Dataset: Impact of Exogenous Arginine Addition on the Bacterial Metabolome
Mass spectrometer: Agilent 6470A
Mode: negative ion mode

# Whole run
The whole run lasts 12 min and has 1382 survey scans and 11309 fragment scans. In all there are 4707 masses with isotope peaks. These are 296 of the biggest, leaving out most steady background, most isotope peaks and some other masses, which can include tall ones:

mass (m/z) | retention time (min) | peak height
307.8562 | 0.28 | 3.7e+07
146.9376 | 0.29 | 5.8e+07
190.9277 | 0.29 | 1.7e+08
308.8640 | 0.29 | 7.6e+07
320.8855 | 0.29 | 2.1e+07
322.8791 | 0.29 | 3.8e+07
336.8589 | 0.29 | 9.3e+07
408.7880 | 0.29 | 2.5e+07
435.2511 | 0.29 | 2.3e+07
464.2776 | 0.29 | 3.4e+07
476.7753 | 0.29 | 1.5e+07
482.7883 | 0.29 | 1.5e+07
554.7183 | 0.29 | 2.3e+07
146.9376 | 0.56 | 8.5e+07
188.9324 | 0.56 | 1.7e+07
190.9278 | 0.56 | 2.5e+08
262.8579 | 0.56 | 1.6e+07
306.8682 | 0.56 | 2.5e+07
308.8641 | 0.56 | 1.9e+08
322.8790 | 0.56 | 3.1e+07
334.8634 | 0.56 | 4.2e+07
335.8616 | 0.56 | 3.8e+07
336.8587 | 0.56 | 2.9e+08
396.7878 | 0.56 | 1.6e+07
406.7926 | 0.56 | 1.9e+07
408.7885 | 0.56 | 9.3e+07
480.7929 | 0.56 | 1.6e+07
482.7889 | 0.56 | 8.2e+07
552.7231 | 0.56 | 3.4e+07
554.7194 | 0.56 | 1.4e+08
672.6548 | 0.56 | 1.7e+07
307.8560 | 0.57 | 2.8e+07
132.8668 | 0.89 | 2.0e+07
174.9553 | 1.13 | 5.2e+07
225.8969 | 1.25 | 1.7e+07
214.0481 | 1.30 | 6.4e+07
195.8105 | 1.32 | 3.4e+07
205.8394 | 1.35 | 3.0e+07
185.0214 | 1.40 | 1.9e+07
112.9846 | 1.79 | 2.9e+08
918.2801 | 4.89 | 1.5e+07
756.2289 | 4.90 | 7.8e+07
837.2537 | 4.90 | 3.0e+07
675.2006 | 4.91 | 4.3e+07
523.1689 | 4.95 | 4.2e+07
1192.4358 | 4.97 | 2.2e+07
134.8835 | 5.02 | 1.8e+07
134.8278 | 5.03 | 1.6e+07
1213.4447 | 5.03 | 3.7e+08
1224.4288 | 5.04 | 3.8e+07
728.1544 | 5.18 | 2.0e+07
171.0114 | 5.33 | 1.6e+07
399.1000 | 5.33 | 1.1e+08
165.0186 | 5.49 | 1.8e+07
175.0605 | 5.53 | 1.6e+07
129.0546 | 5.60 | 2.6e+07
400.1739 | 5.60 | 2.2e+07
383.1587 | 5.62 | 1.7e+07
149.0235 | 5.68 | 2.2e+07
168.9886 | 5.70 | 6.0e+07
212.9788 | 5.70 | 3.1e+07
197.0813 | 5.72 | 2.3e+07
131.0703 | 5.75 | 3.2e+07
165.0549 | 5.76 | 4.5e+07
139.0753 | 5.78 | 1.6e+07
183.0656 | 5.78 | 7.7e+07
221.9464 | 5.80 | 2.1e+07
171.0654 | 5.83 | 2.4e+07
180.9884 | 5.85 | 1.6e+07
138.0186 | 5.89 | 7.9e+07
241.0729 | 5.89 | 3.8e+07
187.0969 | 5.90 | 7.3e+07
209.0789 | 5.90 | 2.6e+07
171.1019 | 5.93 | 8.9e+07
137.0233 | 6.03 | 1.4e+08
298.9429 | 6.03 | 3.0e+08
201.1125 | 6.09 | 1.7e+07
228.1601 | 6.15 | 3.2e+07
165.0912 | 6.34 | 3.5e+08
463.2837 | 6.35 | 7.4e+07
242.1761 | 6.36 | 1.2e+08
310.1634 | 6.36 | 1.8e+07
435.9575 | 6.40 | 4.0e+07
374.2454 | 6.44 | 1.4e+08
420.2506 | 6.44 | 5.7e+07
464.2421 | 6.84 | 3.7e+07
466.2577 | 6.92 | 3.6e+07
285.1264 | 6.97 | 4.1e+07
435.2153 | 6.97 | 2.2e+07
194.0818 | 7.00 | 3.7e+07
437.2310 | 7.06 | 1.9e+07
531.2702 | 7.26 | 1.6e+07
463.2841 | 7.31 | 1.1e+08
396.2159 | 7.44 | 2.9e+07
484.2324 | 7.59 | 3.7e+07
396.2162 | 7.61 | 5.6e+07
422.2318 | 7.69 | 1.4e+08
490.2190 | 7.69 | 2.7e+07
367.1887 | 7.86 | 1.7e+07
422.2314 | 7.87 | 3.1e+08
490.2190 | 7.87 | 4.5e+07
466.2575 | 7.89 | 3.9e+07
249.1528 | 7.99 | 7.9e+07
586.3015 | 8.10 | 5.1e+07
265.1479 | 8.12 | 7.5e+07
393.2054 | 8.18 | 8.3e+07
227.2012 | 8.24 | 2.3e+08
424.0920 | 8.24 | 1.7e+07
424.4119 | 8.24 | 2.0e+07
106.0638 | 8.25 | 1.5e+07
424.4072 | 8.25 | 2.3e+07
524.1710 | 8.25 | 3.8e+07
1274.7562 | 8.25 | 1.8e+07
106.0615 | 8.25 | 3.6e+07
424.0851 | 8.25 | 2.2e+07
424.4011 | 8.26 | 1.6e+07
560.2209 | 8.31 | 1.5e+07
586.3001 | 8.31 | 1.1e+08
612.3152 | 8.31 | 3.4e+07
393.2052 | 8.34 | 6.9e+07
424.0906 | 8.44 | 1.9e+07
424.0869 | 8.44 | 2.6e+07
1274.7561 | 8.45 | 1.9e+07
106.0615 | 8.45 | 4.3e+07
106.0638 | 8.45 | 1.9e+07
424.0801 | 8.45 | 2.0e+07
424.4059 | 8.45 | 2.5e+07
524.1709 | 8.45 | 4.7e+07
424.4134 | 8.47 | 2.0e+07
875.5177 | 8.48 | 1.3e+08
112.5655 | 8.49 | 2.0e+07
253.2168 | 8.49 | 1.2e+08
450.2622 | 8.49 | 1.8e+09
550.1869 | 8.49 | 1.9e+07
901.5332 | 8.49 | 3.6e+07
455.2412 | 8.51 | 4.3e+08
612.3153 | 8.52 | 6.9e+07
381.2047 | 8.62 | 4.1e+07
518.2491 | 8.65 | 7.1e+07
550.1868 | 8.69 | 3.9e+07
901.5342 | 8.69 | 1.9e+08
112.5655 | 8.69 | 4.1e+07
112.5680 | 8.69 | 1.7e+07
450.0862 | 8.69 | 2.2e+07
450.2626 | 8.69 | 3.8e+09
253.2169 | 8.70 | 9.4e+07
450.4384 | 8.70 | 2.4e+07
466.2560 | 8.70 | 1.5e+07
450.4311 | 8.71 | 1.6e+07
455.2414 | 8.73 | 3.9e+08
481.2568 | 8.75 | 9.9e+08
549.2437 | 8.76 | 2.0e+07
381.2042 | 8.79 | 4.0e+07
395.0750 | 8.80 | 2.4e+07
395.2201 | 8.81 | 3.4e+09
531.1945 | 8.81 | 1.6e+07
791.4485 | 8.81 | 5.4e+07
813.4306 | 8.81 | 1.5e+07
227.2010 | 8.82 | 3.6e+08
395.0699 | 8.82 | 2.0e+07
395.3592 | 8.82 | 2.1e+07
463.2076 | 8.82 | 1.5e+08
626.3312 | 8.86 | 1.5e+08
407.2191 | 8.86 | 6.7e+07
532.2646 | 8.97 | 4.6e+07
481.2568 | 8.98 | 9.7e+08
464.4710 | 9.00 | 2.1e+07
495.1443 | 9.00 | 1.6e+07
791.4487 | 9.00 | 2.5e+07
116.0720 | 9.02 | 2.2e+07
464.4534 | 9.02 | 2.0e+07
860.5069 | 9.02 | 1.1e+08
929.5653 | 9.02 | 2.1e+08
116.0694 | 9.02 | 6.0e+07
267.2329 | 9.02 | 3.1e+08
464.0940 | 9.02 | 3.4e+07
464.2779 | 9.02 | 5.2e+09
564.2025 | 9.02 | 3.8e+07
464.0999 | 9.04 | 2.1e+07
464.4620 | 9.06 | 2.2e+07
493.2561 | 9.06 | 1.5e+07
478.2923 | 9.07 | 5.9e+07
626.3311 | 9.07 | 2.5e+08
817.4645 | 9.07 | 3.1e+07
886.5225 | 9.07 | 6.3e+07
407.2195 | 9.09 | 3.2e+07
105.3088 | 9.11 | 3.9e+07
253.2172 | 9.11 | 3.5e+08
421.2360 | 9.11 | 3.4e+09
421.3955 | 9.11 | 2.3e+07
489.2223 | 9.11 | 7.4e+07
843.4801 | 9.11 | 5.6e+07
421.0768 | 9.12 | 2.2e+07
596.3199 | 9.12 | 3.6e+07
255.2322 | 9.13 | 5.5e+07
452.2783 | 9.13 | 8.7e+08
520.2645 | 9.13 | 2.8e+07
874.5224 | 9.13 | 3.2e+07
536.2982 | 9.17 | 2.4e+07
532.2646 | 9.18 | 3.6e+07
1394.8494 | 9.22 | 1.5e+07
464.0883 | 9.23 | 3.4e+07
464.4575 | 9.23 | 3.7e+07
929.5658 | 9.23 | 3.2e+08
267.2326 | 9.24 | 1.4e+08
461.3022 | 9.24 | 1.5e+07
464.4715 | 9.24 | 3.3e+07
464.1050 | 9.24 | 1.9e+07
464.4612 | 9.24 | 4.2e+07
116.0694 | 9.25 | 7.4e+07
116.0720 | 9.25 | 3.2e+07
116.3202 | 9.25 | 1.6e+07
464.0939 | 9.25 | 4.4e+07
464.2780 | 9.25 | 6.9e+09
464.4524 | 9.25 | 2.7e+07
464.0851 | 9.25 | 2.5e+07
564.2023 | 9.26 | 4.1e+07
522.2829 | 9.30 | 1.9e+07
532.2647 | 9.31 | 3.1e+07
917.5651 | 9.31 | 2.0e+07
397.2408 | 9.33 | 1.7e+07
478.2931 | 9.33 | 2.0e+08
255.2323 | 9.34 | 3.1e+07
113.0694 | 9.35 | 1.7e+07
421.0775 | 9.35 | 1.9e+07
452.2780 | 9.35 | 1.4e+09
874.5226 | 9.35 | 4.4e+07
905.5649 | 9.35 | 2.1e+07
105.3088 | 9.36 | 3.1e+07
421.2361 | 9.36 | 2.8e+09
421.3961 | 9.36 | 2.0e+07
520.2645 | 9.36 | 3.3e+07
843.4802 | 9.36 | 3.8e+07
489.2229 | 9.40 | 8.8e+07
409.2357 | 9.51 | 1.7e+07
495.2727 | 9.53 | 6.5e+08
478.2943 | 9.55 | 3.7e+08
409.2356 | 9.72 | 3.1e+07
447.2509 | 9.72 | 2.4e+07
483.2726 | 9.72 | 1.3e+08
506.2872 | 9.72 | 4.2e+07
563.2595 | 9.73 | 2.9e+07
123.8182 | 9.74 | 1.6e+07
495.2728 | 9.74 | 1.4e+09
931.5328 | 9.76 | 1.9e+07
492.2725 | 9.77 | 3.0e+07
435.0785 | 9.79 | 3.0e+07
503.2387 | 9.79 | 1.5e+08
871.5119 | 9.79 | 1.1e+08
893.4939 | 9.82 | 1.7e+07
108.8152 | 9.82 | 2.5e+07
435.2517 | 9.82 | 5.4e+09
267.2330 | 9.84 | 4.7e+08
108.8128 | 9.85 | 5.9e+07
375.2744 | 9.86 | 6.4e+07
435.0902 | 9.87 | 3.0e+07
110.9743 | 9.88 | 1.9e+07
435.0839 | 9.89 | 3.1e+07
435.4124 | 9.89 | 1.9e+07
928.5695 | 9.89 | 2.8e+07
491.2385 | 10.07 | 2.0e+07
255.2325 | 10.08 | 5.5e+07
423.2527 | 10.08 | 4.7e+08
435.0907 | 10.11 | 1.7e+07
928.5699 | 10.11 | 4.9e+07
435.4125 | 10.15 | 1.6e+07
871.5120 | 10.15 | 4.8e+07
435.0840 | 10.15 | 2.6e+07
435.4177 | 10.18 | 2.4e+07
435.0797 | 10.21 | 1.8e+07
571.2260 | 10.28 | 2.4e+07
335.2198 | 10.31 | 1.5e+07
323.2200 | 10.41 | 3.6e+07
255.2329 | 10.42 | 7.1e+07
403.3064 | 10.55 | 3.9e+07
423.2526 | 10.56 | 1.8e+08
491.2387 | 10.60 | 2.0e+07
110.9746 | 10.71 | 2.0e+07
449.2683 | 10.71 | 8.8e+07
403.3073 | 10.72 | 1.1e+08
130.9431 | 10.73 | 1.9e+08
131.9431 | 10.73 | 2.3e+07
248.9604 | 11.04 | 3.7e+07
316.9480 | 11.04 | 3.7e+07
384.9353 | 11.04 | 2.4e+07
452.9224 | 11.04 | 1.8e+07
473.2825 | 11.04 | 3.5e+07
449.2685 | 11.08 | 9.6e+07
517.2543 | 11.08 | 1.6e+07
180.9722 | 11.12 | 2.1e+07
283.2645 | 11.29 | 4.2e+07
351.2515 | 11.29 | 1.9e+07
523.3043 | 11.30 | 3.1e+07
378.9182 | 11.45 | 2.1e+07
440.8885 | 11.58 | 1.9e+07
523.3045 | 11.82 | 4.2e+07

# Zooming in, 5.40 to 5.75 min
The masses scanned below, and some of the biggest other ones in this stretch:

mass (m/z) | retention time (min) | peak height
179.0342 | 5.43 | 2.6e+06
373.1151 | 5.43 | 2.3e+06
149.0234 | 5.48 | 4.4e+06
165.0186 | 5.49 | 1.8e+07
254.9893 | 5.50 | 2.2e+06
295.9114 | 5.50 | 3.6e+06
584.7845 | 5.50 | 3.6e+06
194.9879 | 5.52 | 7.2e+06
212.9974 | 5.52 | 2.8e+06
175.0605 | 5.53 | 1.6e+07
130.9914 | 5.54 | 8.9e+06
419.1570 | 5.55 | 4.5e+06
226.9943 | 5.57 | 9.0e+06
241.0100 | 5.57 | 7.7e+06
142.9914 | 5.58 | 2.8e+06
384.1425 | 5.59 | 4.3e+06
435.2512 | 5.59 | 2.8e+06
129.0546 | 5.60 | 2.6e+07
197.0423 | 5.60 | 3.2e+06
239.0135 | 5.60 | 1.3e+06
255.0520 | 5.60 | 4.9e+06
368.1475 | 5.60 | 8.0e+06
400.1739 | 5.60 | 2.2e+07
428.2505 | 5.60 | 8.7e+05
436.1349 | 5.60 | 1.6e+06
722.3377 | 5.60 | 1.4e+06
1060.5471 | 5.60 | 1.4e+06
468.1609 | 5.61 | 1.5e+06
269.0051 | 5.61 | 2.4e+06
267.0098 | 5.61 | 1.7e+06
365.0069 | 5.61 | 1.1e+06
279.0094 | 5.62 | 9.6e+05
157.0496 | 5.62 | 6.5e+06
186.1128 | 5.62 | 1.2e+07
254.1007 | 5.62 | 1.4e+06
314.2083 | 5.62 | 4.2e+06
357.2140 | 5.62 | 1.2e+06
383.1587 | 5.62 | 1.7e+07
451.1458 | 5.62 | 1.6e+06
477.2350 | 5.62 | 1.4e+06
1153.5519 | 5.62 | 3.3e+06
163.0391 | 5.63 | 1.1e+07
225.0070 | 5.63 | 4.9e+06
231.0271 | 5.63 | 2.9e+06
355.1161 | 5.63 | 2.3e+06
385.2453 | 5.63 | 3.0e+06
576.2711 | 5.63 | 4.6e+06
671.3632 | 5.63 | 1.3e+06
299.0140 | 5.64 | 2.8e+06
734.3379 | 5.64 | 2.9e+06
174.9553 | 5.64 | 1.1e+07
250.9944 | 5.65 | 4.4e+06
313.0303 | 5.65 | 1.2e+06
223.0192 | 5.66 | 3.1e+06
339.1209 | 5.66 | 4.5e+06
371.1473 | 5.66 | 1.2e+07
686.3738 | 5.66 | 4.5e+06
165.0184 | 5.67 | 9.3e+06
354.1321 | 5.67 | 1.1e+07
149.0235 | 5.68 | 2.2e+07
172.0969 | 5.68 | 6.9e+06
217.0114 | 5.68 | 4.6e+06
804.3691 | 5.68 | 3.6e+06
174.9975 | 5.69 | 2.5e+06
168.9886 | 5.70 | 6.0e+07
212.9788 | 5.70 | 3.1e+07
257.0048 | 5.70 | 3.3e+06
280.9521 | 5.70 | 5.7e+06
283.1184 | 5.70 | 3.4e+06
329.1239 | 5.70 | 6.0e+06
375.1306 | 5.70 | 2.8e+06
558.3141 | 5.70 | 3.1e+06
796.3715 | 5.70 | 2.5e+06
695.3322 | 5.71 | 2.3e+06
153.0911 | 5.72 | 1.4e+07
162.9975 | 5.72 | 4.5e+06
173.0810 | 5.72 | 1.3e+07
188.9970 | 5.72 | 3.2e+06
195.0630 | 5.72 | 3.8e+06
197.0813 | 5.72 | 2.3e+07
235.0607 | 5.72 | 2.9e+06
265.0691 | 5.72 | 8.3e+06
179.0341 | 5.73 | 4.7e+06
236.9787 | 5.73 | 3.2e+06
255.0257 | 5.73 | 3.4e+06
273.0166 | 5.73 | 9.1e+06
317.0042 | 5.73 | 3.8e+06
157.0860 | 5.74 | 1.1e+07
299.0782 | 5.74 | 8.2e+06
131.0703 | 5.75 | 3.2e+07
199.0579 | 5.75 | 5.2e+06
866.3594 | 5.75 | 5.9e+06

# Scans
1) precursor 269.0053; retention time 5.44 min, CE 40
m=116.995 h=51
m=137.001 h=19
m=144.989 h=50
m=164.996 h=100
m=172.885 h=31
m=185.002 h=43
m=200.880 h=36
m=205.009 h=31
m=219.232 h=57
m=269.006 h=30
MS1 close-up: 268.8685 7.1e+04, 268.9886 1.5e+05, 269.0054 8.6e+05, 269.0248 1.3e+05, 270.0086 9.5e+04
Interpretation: Ion formula C7H4F7O3-; adduct and structure open. Confidence 0.90.
Peaks:
116.995 C5F3-
164.996 C6HF4O-
205.009 C6H3F6O-
269.006 C7H4F7O3- precursor

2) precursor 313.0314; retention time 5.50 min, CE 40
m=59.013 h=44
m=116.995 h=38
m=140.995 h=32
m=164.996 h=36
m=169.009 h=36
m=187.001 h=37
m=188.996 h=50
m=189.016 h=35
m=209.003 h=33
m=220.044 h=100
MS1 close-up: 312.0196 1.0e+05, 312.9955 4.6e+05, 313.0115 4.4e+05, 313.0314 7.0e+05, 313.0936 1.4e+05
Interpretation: Best ion formula, uncertain: C9H8F7O4-. Another ion of the same compound would help confirm this. Confidence 0.59. The spectrum may be mixed.
Peaks:
59.013 C2H3O2-
116.995 C5F3-
187.001 C5H3F4O3-
189.016 C5H5F4O3-

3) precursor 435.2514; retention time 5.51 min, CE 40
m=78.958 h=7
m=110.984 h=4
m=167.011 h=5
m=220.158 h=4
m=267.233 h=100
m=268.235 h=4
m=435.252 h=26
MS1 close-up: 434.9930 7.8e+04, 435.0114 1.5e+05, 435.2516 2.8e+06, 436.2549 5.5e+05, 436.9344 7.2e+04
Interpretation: [M-H]- of LPA 18:1, C21H41O7P. Confidence 0.94.
Peaks:
78.958 O3P-
110.984 CH4O4P-
167.011 C4H8O5P-
267.233 C17H31O2-
435.252 C21H40O7P- precursor

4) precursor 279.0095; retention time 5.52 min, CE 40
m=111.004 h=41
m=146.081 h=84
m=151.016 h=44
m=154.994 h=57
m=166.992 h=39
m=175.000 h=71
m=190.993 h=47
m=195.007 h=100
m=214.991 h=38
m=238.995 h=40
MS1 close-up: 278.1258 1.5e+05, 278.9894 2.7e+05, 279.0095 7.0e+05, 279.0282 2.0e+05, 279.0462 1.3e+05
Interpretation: Best ion formula, uncertain: C10H6F3O6-. Another ion of the same compound would help confirm this.

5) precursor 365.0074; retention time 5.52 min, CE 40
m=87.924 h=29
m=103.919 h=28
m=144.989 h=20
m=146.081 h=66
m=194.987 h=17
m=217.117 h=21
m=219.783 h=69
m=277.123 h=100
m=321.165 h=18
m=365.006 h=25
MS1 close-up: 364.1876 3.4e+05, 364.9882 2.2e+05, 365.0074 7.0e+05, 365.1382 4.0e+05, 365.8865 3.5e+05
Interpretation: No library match. Formula: undetermined. The spectrum may be mixed.

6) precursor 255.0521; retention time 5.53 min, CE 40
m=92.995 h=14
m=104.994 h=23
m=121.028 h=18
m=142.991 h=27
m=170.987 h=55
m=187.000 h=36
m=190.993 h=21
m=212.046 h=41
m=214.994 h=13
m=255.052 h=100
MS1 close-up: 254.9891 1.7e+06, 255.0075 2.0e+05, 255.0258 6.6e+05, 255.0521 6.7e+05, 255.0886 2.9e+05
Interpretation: Ion formula C12H7N4O3-; adduct and structure open. Some main peaks are unassigned, so the spectrum may be mixed. The spectrum may be mixed.

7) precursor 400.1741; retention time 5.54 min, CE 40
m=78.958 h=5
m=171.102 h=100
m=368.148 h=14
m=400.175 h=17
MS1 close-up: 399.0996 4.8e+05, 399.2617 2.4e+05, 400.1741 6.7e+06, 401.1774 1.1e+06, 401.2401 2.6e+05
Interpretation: C15H31NO9P-; most likely C15H32NO9P as [M-H]-. No structure assigned. Confidence 0.88. Class: Glycerophospholipids.
Peaks:
78.958 O3P-
171.102 C9H15O3-
368.148 C14H27NO8P-
400.175 C15H31NO9P- precursor

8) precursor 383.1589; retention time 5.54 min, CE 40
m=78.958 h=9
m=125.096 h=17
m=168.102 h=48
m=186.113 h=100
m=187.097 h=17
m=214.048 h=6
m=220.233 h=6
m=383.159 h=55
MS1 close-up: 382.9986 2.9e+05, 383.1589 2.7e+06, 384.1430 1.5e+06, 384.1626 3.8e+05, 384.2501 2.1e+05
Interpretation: C14H28N2O8P-; most likely C14H29N2O8P as [M-H]-. No structure assigned. Confidence 0.78.
Peaks:
78.958 O3P-
125.096 C8H13O-
168.102 C9H14NO2-
186.113 C9H16NO3-
187.097 C9H15O4-
214.048 C5H13NO6P-
383.159 C14H28N2O8P- precursor

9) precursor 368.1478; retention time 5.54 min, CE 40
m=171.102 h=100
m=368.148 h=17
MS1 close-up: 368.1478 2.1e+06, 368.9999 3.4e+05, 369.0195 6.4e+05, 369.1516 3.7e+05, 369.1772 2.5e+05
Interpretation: Comes out with scan 7, which has this ion among its fragments, so it may be a piece formed before the scan. Without that clue: C14H27NO8P-; most likely C14H28NO8P as [M-H]-. No structure assigned. Confidence 0.96.
Peaks:
171.102 C9H15O3-
368.148 C14H27NO8P- precursor

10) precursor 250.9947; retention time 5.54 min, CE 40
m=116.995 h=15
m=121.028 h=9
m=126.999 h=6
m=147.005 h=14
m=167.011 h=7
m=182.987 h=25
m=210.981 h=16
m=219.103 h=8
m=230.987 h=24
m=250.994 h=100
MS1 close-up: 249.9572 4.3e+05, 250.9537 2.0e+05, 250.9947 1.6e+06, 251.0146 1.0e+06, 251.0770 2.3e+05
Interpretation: Best ion formula, uncertain: C7H2F7O2-. Confidence 0.75. The spectrum may be mixed.
Peaks:
116.995 C5F3-
230.987 C7HF6O2-
250.994 C7H2F7O2- precursor

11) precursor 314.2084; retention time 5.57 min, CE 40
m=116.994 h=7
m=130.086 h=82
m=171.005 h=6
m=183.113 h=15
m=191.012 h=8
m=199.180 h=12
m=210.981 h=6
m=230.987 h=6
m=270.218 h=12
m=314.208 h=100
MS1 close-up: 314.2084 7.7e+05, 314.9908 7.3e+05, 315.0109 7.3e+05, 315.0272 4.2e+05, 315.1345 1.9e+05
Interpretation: C15H28N3O4-; most likely C15H29N3O4 as [M-H]-. No structure assigned. Confidence 0.95.
Peaks:
116.994 C2HN2O4-
130.086 C6H12NO2-
183.113 C9H15N2O2-
199.180 C11H23N2O-
270.218 C14H28N3O2-
314.208 C15H28N3O4- precursor

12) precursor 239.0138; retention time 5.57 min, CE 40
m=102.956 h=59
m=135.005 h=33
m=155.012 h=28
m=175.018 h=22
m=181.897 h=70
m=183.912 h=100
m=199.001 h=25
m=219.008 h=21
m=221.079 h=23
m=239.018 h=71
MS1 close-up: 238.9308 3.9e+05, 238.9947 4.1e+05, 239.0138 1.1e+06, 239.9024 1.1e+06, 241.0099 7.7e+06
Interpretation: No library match. Formula: undetermined. The spectrum may be mixed.

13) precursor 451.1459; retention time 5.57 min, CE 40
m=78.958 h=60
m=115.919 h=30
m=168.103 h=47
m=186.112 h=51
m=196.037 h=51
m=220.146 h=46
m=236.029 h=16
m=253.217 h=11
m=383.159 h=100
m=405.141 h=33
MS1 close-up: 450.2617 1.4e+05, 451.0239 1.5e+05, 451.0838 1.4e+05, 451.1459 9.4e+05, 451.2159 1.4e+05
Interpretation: Comes out with scan 8, and the two masses fit one molecule, C14H29N2O8P, as [M-H]- there and [M-H+HCOONa]- here. Going by this scan only: Best ion formula, uncertain: C19H23N4O9-. Another ion of the same compound would help confirm this. Confidence 0.56.
Peaks:
168.103 C9H14NO2-
186.112 C9H16NO3-
236.029 C9H6N3O5-
405.141 C18H21N4O7-

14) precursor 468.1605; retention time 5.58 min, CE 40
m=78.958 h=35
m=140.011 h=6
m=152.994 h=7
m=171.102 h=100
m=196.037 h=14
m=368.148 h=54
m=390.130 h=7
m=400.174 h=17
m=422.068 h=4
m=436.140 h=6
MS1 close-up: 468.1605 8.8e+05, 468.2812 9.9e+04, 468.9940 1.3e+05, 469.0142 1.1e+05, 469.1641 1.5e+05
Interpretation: Appears at about the same time as scan 7, and together they fit one molecule, C15H32NO9P, as [M-H]- there and [M-H+HCOONa]- here. The ion is then C16H32NNaO11P-.
Peaks:
78.958 O3P-
171.102 C9H15O3-
368.148 C14H27NO8P-
400.174 C15H31NO9P-

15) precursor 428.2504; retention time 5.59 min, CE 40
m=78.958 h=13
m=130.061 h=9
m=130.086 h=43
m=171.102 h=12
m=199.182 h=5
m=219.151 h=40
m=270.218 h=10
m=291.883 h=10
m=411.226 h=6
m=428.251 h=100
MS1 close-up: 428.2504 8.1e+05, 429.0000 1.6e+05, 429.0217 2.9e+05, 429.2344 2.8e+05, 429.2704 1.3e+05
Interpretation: C19H34N5O6-; most likely C19H35N5O6 as [M-H]-. No structure assigned. A better scan would help confirm this. Confidence 0.89.
Peaks:
130.061 C4H8N3O2-
130.086 C6H12NO2-
171.102 C9H15O3-
199.182 C11H23N2O-
219.151 C13H19N2O-
270.218 C14H28N3O2-
411.226 C19H31N4O6-
428.251 C19H34N5O6- precursor

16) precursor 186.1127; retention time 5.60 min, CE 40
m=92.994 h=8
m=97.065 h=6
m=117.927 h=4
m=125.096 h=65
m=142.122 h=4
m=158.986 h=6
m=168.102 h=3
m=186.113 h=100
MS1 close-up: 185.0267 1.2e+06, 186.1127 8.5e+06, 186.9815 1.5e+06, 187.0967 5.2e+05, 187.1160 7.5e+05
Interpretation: Comes out with scan 8, whose fragments include this mass, so it may be a piece formed before the scan. Going by this scan only: C9H16NO3-; most likely C9H17NO3 as [M-H]-. No structure assigned. Confidence 0.88.
Peaks:
97.065 C6H9O-
125.096 C8H13O-
142.122 C8H16NO-
168.102 C9H14NO2-
186.113 C9H16NO3- precursor

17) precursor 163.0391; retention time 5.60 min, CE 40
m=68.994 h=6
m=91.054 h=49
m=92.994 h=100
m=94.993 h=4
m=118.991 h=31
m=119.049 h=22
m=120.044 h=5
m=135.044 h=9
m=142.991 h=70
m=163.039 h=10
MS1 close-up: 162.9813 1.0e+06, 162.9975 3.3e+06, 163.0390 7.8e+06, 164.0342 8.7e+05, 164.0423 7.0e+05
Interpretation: C9H7O3-; most likely C9H8O3 as [M-H]-. No structure assigned. Some main peaks are unassigned, so the spectrum may be mixed.

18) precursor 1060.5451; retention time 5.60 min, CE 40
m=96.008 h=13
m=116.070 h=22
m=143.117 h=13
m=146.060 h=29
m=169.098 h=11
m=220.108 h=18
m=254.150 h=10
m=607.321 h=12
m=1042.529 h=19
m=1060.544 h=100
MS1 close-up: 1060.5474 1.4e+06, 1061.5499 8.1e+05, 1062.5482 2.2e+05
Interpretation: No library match. Formula: undetermined. Neutral losses: H2O to 1042.529.

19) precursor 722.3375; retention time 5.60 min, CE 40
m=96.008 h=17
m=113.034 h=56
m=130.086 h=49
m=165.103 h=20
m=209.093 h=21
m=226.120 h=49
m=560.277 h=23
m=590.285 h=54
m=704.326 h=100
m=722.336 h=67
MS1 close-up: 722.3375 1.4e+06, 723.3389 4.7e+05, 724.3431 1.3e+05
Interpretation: Formula C40H48F3N3O6 ([M-H]-), rings plus double bonds: 17. No structure assigned.
Peaks:
96.008 C4H2NO2-
113.034 C4H5N2O2-
130.086 C6H12NO2-
704.326 C40H45F3N3O5-
722.336 C40H47F3N3O6- precursor

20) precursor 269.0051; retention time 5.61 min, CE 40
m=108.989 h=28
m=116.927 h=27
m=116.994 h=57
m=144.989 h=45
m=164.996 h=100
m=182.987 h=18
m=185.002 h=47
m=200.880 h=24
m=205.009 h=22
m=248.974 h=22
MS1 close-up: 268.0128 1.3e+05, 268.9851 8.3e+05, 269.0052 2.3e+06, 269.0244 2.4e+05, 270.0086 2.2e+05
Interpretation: Ion formula C7H4F7O3-; adduct and structure open. Confidence 0.90.
Peaks:
108.989 C3F3O-
116.994 C5F3-
164.996 C6HF4O-
205.009 C6H3F6O-

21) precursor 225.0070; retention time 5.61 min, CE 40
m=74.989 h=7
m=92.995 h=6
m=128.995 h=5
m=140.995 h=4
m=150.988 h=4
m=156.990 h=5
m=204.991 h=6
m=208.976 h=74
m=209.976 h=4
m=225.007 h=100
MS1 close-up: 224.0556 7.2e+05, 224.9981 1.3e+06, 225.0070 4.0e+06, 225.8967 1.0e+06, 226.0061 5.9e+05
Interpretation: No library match. Ranked ion formulas (unconfirmed): C6H9O7S- 0.22.

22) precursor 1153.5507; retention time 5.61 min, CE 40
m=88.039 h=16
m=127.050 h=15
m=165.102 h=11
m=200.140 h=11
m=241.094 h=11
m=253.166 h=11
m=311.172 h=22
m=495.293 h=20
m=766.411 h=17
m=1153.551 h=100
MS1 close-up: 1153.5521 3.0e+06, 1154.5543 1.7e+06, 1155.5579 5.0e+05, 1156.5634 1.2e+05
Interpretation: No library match. Formula: undetermined.

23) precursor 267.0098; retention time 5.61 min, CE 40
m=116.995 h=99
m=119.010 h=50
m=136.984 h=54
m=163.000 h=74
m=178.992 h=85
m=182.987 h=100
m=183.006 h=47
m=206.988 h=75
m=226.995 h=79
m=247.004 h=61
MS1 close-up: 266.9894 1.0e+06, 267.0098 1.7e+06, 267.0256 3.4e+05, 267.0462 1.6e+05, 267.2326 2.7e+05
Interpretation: Best ion formula, uncertain: C7H5F6O4-. Confidence 0.67. The spectrum may be mixed.
Peaks:
116.995 C5F3-
119.010 C5H2F3-
136.984 C4F3O2-
206.988 C5HF6O2-
247.004 C7H4F5O4-

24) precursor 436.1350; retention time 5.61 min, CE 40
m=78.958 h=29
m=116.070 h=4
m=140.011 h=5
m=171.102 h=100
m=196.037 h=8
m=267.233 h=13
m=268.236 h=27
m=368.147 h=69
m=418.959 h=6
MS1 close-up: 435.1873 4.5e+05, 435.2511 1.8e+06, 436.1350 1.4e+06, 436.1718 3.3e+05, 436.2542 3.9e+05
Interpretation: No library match. Ranked ion formulas (unconfirmed): C17H27NO10P- 0.43.

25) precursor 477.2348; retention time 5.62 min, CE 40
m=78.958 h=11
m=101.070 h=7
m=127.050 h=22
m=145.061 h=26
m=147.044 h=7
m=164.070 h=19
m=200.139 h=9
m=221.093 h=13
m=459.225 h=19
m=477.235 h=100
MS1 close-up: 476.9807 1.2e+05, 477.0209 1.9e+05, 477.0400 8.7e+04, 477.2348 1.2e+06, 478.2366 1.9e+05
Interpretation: C23H33N4O7-; most likely C23H34N4O7 as [M-H]-. No structure assigned. A better scan would help confirm this. Confidence 0.74.
Chance of each structure for C23H34N4O7 [M-H]-:
Asp-Phe-Val-Val, CC(C)C(NC(=O)C(NC(=O)C(Cc1ccccc1)NC(=O)C(N)CC(=O)O)C(C)C)C(=O)O 0.12
not listed 0.88
Peaks:
101.070 C4H9N2O-
127.050 C5H7N2O2-
145.061 C5H9N2O3-
147.044 C9H7O2-
164.070 C9H10NO2-
200.139 C9H18N3O2-
221.093 C11H13N2O3-
459.225 C23H31N4O6-
477.235 C23H33N4O7- precursor

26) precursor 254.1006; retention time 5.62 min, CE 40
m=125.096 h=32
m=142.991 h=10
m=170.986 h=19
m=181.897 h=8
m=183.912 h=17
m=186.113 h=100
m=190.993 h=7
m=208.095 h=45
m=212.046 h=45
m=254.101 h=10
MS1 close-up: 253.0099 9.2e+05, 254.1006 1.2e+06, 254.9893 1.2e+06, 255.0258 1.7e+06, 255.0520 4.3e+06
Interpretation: Best ion formula, uncertain: C10H17NNaO5-. Another ion of the same compound would help confirm this. Confidence 0.88.
Peaks:
125.096 C8H13O-
186.113 C9H16NO3-
208.095 C9H15NNaO3-
254.101 C10H17NNaO5- precursor

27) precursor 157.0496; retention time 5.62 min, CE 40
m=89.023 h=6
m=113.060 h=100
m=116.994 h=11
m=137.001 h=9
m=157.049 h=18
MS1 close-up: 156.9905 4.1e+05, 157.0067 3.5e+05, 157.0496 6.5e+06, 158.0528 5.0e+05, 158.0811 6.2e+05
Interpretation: C7H9O4-; most likely C7H10O4 as [M-H]-. No structure assigned. Confidence 0.88.
Peaks:
89.023 C3H5O3-
113.060 C6H9O2-
157.049 C7H9O4- precursor

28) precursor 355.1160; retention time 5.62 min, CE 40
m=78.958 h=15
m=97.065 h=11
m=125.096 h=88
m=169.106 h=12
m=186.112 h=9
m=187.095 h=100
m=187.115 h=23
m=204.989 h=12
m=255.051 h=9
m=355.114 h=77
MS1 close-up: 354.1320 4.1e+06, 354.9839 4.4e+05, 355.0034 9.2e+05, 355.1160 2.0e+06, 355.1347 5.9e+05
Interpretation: C13H24O9P-; most likely C13H25O9P as [M-H]-. No structure assigned. The spectrum may be mixed.

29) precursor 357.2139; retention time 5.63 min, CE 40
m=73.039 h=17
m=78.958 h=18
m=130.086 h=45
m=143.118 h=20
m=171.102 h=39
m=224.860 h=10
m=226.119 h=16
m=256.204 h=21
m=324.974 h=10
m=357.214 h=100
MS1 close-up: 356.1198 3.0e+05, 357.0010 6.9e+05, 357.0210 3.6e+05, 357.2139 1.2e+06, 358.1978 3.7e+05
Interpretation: Best ion formula, uncertain: C16H29N4O5-. Confidence 0.81. The spectrum may be mixed.
Chance of each structure for C16H30N4O5 [M-H]-:
CC(C)CC(NC(=O)CNC(=O)C(CC(C)C)NC(=O)CN)C(=O)O 0.13
not listed 0.87
Peaks:
73.039 C2H5N2O-
130.086 C6H12NO2-
143.118 C7H15N2O-
171.102 C9H15O3-
226.119 C10H16N3O3-
357.214 C16H29N4O5- precursor

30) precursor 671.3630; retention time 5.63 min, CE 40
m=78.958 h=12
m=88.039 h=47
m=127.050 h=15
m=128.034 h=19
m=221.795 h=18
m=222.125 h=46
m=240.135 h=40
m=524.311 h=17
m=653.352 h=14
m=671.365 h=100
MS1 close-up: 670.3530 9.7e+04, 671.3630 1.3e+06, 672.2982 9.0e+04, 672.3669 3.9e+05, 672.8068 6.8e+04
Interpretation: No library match. Formula: undetermined. Neutral losses: H2O to 653.352.

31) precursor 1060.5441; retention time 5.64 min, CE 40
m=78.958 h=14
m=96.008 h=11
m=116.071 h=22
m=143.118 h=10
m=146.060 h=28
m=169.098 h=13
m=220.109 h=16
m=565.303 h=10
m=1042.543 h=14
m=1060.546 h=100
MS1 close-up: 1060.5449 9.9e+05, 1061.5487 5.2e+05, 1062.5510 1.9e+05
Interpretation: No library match. Formula: undetermined.

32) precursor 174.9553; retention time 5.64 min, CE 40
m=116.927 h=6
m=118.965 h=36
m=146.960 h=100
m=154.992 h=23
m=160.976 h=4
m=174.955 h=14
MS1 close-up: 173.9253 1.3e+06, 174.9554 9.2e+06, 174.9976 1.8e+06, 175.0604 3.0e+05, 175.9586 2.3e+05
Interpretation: Reads as inorganic or metal-containing ion. Confidence 0.80.

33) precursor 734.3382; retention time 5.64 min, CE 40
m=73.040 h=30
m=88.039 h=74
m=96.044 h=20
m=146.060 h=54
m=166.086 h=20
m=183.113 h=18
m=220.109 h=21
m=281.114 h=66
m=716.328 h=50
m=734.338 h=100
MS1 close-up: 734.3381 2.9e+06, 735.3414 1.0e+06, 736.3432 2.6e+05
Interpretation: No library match. Formula: undetermined. Neutral losses: H2O to 716.328.

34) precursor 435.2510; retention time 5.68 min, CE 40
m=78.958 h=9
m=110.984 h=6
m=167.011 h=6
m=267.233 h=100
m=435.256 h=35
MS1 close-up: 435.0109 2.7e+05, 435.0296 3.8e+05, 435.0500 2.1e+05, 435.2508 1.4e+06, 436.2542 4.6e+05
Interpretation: [M-H]- of LPA 18:1, C21H41O7P. Confidence 0.93.
Peaks:
78.958 O3P-
110.984 CH4O4P-
167.011 C4H8O5P-
267.233 C17H31O2-

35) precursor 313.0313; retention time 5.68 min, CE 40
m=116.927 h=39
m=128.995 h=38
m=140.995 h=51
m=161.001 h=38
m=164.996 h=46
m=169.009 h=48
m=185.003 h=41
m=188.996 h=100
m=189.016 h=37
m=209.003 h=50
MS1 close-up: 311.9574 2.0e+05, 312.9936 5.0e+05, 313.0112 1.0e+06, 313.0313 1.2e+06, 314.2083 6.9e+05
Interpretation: Best ion formula, uncertain: C9H8F7O4-. Another ion of the same compound would help confirm this. Confidence 0.83. The spectrum may be mixed.
Peaks:
189.016 C5H5F4O3-

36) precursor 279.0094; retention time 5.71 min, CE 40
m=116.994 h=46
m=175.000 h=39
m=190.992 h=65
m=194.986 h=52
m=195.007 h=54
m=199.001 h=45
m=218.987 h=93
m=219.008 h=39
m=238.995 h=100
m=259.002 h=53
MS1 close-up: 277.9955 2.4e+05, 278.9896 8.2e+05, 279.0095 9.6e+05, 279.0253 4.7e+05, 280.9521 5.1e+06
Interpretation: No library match. Formula: undetermined. Neutral losses: HF to 259.002, C2H4O2 to 218.987. The spectrum may be mixed.

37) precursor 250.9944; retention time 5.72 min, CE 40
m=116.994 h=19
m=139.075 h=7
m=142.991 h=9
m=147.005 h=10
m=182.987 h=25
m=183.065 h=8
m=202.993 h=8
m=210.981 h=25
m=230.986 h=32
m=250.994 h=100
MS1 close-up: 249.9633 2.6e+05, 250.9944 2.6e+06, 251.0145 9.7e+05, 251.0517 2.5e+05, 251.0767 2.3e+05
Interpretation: Best ion formula, uncertain: C7H2F7O2-. Confidence 0.75.
Peaks:
116.994 C5F3-
142.991 C4F5-
230.986 C7HF6O2-
250.994 C7H2F7O2- precursor

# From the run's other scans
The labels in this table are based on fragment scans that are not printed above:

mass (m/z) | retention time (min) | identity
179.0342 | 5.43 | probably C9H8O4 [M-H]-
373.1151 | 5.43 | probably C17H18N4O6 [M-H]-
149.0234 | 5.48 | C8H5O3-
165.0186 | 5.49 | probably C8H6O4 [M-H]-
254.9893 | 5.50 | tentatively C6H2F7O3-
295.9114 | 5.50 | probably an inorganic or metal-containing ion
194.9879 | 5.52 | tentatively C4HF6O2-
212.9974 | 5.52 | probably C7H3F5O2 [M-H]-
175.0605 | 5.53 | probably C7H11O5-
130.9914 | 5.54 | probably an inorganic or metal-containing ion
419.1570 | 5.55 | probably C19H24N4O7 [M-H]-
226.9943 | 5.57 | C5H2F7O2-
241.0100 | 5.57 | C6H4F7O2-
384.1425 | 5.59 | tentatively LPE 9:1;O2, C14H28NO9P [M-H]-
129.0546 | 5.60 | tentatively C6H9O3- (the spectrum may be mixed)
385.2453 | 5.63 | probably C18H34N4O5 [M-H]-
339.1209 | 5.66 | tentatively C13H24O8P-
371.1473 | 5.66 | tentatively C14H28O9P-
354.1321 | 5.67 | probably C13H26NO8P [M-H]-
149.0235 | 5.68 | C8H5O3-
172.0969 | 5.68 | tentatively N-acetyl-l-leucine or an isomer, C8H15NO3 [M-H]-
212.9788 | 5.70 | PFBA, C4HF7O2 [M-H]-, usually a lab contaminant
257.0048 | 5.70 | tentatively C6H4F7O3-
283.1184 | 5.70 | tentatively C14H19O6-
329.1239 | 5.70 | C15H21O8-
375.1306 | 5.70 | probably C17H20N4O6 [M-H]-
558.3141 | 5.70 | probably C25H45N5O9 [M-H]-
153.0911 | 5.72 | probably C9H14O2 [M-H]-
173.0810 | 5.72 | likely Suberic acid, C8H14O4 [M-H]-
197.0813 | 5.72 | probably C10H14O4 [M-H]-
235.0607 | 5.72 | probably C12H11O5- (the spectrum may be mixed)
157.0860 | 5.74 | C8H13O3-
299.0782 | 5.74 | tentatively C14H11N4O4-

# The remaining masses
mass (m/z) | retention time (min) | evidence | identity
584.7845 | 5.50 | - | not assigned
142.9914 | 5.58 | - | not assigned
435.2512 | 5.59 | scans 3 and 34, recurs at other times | LPA 18:1, C21H41O7P [M-H]- (perhaps background, or a peak's tail)
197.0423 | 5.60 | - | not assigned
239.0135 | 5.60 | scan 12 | not assigned
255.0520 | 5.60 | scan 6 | probably C12H7N4O3- (the spectrum may be mixed)
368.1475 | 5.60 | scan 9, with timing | C14H27NO8P-, probably an in-source fragment of the molecule that gives 400.1739 (C15H32NO9P)
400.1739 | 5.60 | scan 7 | probably C15H32NO9P [M-H]-
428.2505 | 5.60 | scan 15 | probably C19H35N5O6 [M-H]-
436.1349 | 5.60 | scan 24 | not assigned
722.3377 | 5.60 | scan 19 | probably C40H48F3N3O6 [M-H]-
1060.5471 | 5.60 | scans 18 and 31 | not assigned
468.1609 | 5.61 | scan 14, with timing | probably [M-H+HCOONa]- of the molecule that gives 400.1739 (C15H32NO9P)
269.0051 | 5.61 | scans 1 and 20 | C7H4F7O3-
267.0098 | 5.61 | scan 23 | tentatively C7H5F6O4- (the spectrum may be mixed)
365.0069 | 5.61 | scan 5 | not assigned
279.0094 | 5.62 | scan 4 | tentatively C10H6F3O6-
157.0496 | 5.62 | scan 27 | probably C7H10O4 [M-H]-
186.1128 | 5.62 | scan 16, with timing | C9H16NO3-, probably an in-source fragment of the molecule that gives 383.1587 (C14H29N2O8P)
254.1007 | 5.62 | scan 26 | tentatively C10H17NNaO5-
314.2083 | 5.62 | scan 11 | probably C15H29N3O4 [M-H]-
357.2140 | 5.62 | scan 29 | tentatively C16H29N4O5- (the spectrum may be mixed)
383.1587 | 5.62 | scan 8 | probably C14H29N2O8P [M-H]-
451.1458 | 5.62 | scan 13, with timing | tentatively C19H23N4O9-, though it may just be [M-H+HCOONa]- of the molecule that gives 383.1587 (C14H29N2O8P)
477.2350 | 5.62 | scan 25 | probably C23H34N4O7 [M-H]-
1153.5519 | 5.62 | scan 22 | not assigned
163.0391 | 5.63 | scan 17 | probably C9H8O3 [M-H]- (the spectrum may be mixed)
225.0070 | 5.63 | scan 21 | not assigned
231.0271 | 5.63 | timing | probably [M-H+HCOONa]- of the molecule that gives 163.0391 (C9H8O3)
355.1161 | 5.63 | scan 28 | probably C13H25O9P [M-H]- (the spectrum may be mixed)
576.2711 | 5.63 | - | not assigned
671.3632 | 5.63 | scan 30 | not assigned
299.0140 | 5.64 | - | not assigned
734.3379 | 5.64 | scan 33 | not assigned
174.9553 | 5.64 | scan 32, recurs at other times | probably an inorganic or metal-containing ion (perhaps background, or a peak's tail)
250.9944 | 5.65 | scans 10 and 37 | tentatively C7H2F7O2- (the spectrum may be mixed)
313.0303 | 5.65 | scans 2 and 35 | tentatively C9H8F7O4- (the spectrum may be mixed)
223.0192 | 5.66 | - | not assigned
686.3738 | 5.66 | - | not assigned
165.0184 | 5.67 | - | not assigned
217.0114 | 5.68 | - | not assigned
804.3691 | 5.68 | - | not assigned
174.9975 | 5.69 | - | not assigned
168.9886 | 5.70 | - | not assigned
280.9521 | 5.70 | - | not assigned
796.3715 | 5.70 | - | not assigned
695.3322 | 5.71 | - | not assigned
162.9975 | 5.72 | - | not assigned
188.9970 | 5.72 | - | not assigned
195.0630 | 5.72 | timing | probably [M+Na-2H]- of the molecule that gives 173.0810 (likely Suberic acid)
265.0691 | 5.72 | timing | probably [M-H+HCOONa]- of the molecule that gives 197.0813 (C10H14O4)
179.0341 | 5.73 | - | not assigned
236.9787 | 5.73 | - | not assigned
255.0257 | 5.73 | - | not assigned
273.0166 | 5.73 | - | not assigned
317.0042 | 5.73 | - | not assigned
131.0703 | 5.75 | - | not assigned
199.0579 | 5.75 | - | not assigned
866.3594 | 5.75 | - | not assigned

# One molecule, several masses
- At 5.60 min, 3 masses probably come from one molecule, C15H32NO9P: 400.1739 [M-H]-, 468.1609 [M-H+HCOONa]- and 368.1475 fragment.
- At 5.62 min, 2 masses probably come from one molecule, C14H29N2O8P: 383.1587 [M-H]- and 186.1128 fragment.
- At 5.63 min, 2 masses probably come from one molecule, C9H8O3: 163.0391 [M-H]- and 231.0271 [M-H+HCOONa]-.
- At 5.72 min, 2 masses probably come from one molecule, likely Suberic acid (C8H14O4): 173.0810 [M-H]- and 195.0630 [M+Na-2H]-.
- At 5.72 min, 2 masses probably come from one molecule, C10H14O4: 197.0813 [M-H]- and 265.0691 [M-H+HCOONa]-.